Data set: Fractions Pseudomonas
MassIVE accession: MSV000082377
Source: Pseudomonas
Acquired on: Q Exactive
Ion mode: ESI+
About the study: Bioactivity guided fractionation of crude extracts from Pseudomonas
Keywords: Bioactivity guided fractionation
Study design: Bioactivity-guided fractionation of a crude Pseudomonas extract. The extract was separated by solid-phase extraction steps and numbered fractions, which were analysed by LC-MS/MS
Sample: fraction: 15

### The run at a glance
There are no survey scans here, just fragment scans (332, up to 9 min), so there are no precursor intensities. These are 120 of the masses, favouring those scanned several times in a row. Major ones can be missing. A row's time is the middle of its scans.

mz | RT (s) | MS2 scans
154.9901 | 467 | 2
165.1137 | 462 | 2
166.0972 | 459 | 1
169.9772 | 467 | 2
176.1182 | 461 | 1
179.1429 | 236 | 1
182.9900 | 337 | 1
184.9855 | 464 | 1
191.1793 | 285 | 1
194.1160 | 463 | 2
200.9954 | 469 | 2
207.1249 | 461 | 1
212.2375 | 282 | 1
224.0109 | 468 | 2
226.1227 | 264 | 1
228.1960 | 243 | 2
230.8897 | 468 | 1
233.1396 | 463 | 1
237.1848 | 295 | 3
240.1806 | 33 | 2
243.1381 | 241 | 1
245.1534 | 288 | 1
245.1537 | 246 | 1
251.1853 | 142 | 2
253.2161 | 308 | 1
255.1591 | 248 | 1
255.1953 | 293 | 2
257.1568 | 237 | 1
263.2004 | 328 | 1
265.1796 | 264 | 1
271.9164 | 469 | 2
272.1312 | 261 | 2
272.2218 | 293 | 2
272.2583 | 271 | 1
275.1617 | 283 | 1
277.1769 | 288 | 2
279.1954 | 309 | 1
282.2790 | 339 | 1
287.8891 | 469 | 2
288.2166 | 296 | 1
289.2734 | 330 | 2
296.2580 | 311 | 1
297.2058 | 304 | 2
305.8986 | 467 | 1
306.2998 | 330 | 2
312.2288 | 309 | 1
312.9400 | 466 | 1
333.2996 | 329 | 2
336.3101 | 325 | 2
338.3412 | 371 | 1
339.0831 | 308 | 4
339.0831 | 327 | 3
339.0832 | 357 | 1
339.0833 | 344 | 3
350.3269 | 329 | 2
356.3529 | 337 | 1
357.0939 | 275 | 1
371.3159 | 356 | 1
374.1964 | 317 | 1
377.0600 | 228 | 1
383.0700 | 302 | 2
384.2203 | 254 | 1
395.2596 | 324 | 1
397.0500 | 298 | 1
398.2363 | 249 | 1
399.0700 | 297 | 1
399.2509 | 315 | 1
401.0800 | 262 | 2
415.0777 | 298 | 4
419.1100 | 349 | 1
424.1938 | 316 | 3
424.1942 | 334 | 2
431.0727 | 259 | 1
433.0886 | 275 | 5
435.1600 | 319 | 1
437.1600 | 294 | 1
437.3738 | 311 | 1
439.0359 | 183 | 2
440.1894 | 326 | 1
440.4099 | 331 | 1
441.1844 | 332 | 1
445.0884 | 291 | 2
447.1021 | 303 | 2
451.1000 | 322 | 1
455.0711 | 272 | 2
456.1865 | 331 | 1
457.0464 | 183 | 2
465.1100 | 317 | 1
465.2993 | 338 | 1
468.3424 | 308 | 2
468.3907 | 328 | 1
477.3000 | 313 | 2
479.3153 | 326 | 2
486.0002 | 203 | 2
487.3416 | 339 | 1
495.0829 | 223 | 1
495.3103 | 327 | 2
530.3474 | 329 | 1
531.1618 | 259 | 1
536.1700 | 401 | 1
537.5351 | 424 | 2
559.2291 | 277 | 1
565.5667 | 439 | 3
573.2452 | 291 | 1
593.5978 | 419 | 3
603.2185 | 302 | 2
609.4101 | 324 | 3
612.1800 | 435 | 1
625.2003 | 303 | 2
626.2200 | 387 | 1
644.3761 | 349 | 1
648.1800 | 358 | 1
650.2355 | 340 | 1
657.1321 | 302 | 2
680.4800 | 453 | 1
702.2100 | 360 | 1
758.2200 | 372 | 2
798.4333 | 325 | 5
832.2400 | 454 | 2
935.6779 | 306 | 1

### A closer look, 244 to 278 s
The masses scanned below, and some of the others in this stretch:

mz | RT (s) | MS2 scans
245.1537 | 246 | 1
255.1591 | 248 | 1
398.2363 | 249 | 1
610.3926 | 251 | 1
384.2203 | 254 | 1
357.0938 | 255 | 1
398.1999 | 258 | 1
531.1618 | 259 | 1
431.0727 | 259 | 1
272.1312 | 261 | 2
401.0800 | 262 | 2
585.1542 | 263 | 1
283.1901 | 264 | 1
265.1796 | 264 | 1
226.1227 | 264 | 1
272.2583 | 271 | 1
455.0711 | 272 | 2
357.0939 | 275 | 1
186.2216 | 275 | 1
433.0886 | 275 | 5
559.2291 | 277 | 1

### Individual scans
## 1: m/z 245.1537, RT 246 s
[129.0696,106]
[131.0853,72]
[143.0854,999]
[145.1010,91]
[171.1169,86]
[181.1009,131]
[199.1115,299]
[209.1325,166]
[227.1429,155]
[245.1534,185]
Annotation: Ion formula C16H21O2+; adduct and structure open.
Peak assignments:
129.0696: C10H9+ loss of C6H12O2
131.0853: C10H11+ loss of C6H10O2
143.0854: C11H11+ loss of C5H10O2
145.1010: C11H13+ loss of C5H8O2
171.1169: C13H15+ loss of C3H6O2
181.1009: C14H13+
199.1115: C14H15O+ loss of C2H6O
209.1325: C16H17+ loss of 2 H2O
227.1429: C16H19O+ loss of H2O
245.1534: precursor

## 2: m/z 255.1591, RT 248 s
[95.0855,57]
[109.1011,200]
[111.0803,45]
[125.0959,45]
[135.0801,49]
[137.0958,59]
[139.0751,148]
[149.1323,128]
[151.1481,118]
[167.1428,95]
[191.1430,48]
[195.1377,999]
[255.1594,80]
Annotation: Ion formula C14H23O4+; adduct and structure open.
Peak assignments:
95.0855: C7H11+ loss of C7H12O4
109.1011: C8H13+ loss of C6H10O4
111.0803: C7H11O+ loss of C7H12O3
125.0959: C8H13O+ loss of C6H10O3
135.0801: C9H11O+ loss of C5H12O3
137.0958: C9H13O+ loss of C5H10O3
139.0751: C8H11O2+ loss of C6H12O2
149.1323: C11H17+ loss of C3H6O4
151.1481: C11H19+ loss of C3H4O4
167.1428: C11H19O+ loss of C3H4O3
191.1430: C13H19O+ loss of CH2O2 + H2O
195.1377: C12H19O2+ loss of C2H4O2
255.1594: precursor

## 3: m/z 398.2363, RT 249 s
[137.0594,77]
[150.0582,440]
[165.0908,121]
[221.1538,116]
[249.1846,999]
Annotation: Ion formula probably C21H36NO4S+.
Peak assignments:
137.0594: C8H9O2+
150.0582: C5H12NO2S+
165.0908: C10H13O2+
221.1538: C14H21O2+ loss of C7H15NO2S
249.1846: C16H25O2+ loss of C5H11NO2S

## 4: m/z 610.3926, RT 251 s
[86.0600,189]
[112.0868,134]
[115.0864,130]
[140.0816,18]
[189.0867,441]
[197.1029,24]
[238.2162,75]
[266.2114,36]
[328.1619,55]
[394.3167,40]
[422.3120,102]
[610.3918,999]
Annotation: Low-mass fragments fit 115.0864 C5H11N2O+, 112.0868 C5H10N3+, 86.0600 C4H8NO+.

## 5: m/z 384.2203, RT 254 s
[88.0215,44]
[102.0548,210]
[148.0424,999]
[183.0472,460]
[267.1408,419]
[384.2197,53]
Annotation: Formula only (level 4): C20H33NO4S, [M+H]+.
Peak assignments:
88.0215: C3H6NS+
102.0548: C4H8NO2+
148.0424: C5H10NO2S+
183.0472: C9H11O2S+
267.1408: C15H23O2S+ loss of C5H11NO2
384.2197: precursor

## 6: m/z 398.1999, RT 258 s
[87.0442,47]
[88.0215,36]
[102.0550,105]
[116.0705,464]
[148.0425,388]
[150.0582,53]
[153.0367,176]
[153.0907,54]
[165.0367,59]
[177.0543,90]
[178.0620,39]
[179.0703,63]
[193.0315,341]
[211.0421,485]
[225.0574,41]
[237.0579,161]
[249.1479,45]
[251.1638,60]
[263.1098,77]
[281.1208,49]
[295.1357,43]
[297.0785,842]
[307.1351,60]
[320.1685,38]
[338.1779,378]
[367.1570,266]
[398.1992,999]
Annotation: C20H32NO5S+; most likely C20H31NO5S as [M+H]+. No structure assigned. Likely class: Carboxylic acids and derivatives.
Peak assignments:
87.0442: C4H7O2+
88.0215: C3H6NS+
102.0550: C4H8NO2+
116.0705: C5H10NO2+
148.0425: C5H10NO2S+
150.0582: C5H12NO2S+
153.0367: C8H9OS+
153.0907: C9H13O2+
165.0367: C9H9OS+
177.0543: C10H9O3+
179.0703: C10H11O3+
193.0315: C10H9O2S+
211.0421: C10H11O3S+ loss of C10H21NO2
225.0574: C11H13O3S+ loss of C9H19NO2
237.0579: C12H13O3S+ loss of C8H19NO2
249.1479: C15H21O3+ loss of C5H11NO2S
251.1638: C15H23O3+ loss of C5H9NO2S
263.1098: C15H19O2S+ loss of C5H13NO3
281.1208: C15H21O3S+ loss of C5H11NO2
295.1357: C16H23O3S+ loss of C4H9NO2
297.0785: C14H17O5S+ loss of C6H15N
307.1351: C17H23O3S+ loss of C3H9NO2
320.1685: C18H26NO2S+ loss of C2H6O3
338.1779: C18H28NO3S+ loss of C2H4O2
367.1570: C19H27O5S+ loss of CH5N
398.1992: precursor

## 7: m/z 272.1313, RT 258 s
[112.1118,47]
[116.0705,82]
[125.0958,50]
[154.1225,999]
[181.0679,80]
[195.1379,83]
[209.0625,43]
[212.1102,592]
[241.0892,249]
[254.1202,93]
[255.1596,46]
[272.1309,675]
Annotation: Ion formula C13H22NO3S+; adduct and structure open. Likely class: Carboxylic acids and derivatives.
Peak assignments:
112.1118: C7H14N+ loss of C6H8O3S
116.0705: C5H10NO2+ loss of C8H12OS
125.0958: C8H13O+ loss of C5H9NO2S
154.1225: C9H16NO+ loss of C4H6O2S
181.0679: C10H13OS+ loss of C3H9NO2
195.1379: C12H19O2+ loss of CH3NOS
209.0625: C11H13O2S+
212.1102: C11H18NOS+ loss of C2H4O2
241.0892: C12H17O3S+ loss of CH5N
254.1202: C13H20NO2S+ loss of H2O
272.1309: precursor

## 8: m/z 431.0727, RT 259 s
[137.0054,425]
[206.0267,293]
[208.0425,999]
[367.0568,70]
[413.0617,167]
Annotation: C20H19N2O5S2+; most likely C20H18N2O5S2 as [M+H]+. No structure assigned.
Peak assignments:
137.0054: C7H5OS+
206.0267: C10H8NO2S+
208.0425: C10H10NO2S+
367.0568: C19H15N2O2S2+ loss of CH2O2 + H2O
413.0617: C20H17N2O4S2+ loss of H2O

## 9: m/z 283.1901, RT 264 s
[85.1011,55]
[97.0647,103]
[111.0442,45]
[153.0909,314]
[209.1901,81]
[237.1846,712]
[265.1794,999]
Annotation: C16H27O4+; most likely C16H26O4 as [M+H]+. No structure assigned.
Peak assignments:
85.1011: C6H13+ loss of C10H14O4
97.0647: C6H9O+ loss of C10H18O3
111.0442: C6H7O2+ loss of C10H20O2
153.0909: C9H13O2+ loss of C7H14O2
209.1901: C14H25O+ loss of C2H2O3
237.1846: C15H25O2+ loss of CH2O2
265.1794: C16H25O3+ loss of H2O

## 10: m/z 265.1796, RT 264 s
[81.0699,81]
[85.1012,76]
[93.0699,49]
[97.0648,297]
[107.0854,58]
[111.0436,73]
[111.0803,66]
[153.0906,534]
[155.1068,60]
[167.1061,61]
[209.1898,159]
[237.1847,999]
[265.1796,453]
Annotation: Comes out with scan 9, and the two masses fit one molecule, C16H26O4, as [M+H]+ there and [M+H-H2O]+ here. The ion is then C16H25O3+.
Peak assignments:
81.0699: C6H9+ loss of C10H16O3
85.1012: C6H13+ loss of C10H12O3
93.0699: C7H9+ loss of C9H16O3
97.0648: C6H9O+ loss of C10H16O2
107.0854: C8H11+ loss of C8H14O3
111.0436: C6H7O2+ loss of C10H18O
111.0803: C7H11O+ loss of C9H14O2
153.0906: C9H13O2+ loss of C7H12O
155.1068: C9H15O2+ loss of C7H10O
167.1061: C10H15O2+ loss of C6H10O
209.1898: C14H25O+ loss of C2O2
237.1847: C15H25O2+ loss of CO
265.1796: precursor

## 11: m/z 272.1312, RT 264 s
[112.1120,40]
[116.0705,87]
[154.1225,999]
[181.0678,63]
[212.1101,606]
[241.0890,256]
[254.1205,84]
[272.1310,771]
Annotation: Ion formula C13H22NO3S+; adduct and structure open. Likely class: Carboxylic acids and derivatives.
Peak assignments:
112.1120: C7H14N+ loss of C6H8O3S
116.0705: C5H10NO2+ loss of C8H12OS
154.1225: C9H16NO+ loss of C4H6O2S
181.0678: C10H13OS+ loss of C3H9NO2
212.1101: C11H18NOS+ loss of C2H4O2
241.0890: C12H17O3S+ loss of CH5N
254.1205: C13H20NO2S+ loss of H2O
272.1310: precursor

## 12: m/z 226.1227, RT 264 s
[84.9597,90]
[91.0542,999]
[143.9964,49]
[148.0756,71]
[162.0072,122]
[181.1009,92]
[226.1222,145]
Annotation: Ion formula C15H16NO+; adduct and structure open.
Peak assignments:
91.0542: C7H7+ loss of C8H9NO
148.0756: C9H10NO+ loss of C6H6
181.1009: C14H13+ loss of CH3NO
226.1222: precursor

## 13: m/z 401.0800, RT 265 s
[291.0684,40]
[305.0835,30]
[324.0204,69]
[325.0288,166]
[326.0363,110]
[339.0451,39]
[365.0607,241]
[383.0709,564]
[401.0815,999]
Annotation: Formula candidates: C21H19Cl2N2O2+ 0.11; C18H22ClO6S+ 0.10.

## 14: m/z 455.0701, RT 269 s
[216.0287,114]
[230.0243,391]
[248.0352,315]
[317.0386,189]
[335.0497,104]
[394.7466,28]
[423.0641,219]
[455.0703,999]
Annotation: C20H20N2NaO5S2+; most likely C20H20N2O5S2 as [M+Na]+. No structure assigned. This ion alone may not settle the call.
Peak assignments:
216.0287: C11H6NO4+
455.0703: precursor

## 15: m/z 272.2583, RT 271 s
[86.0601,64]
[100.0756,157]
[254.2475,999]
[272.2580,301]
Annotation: C16H34NO2+; most likely C16H33NO2 as [M+H]+. No structure assigned.
Peak assignments:
86.0601: C4H8NO+ loss of C12H26O
100.0756: C5H10NO+ loss of C11H24O
254.2475: C16H32NO+ loss of H2O
272.2580: precursor
Chance of each structure for C16H33NO2 [M+H]+:
11% CCCCCCCCCCCCN1CCOC(O)C1 (in silico)
89% none of these

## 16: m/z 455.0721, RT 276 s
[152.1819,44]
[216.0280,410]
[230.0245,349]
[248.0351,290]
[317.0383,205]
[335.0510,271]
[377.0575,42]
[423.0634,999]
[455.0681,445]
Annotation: C20H20N2NaO5S2+; most likely C20H20N2O5S2 as [M+Na]+. No structure assigned. This ion alone may not settle the call.
Peak assignments:
216.0280: C11H6NO4+
377.0575: C18H14N2NaO4S+ loss of C2H6OS
455.0681: precursor

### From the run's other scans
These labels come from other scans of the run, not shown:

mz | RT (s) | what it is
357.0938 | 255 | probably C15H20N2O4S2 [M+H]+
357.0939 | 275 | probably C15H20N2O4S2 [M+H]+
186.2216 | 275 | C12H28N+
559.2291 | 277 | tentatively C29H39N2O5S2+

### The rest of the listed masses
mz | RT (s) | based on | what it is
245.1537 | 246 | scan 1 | C16H21O2+
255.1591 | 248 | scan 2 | C14H23O4+
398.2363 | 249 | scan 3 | tentatively C21H36NO4S+
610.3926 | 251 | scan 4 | unknown
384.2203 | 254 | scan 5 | probably C20H33NO4S [M+H]+
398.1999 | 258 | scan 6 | probably C20H31NO5S [M+H]+
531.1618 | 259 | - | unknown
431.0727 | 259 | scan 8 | probably C20H18N2O5S2 [M+H]+
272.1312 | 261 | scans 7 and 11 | C13H22NO3S+
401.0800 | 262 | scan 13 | unknown
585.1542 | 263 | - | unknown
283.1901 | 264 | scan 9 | probably C16H26O4 [M+H]+
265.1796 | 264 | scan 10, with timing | probably [M+H-H2O]+ of the molecule that gives 283.1901 (C16H26O4)
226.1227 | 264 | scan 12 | C15H16NO+
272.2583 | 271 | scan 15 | probably C16H33NO2 [M+H]+
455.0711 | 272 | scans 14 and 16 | probably C20H20N2O5S2 [M+Na]+
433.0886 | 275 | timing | probably [M+H]+ of the molecule that gives 455.0711 (C20H20N2O5S2)

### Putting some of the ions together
- At 264 s, 2 masses probably come from one molecule, C16H26O4: 283.1901 [M+H]+ and 265.1796 [M+H-H2O]+.
- At 272 s, 2 masses probably come from one molecule, C20H20N2O5S2: 455.0711 [M+Na]+ and 433.0886 [M+H]+.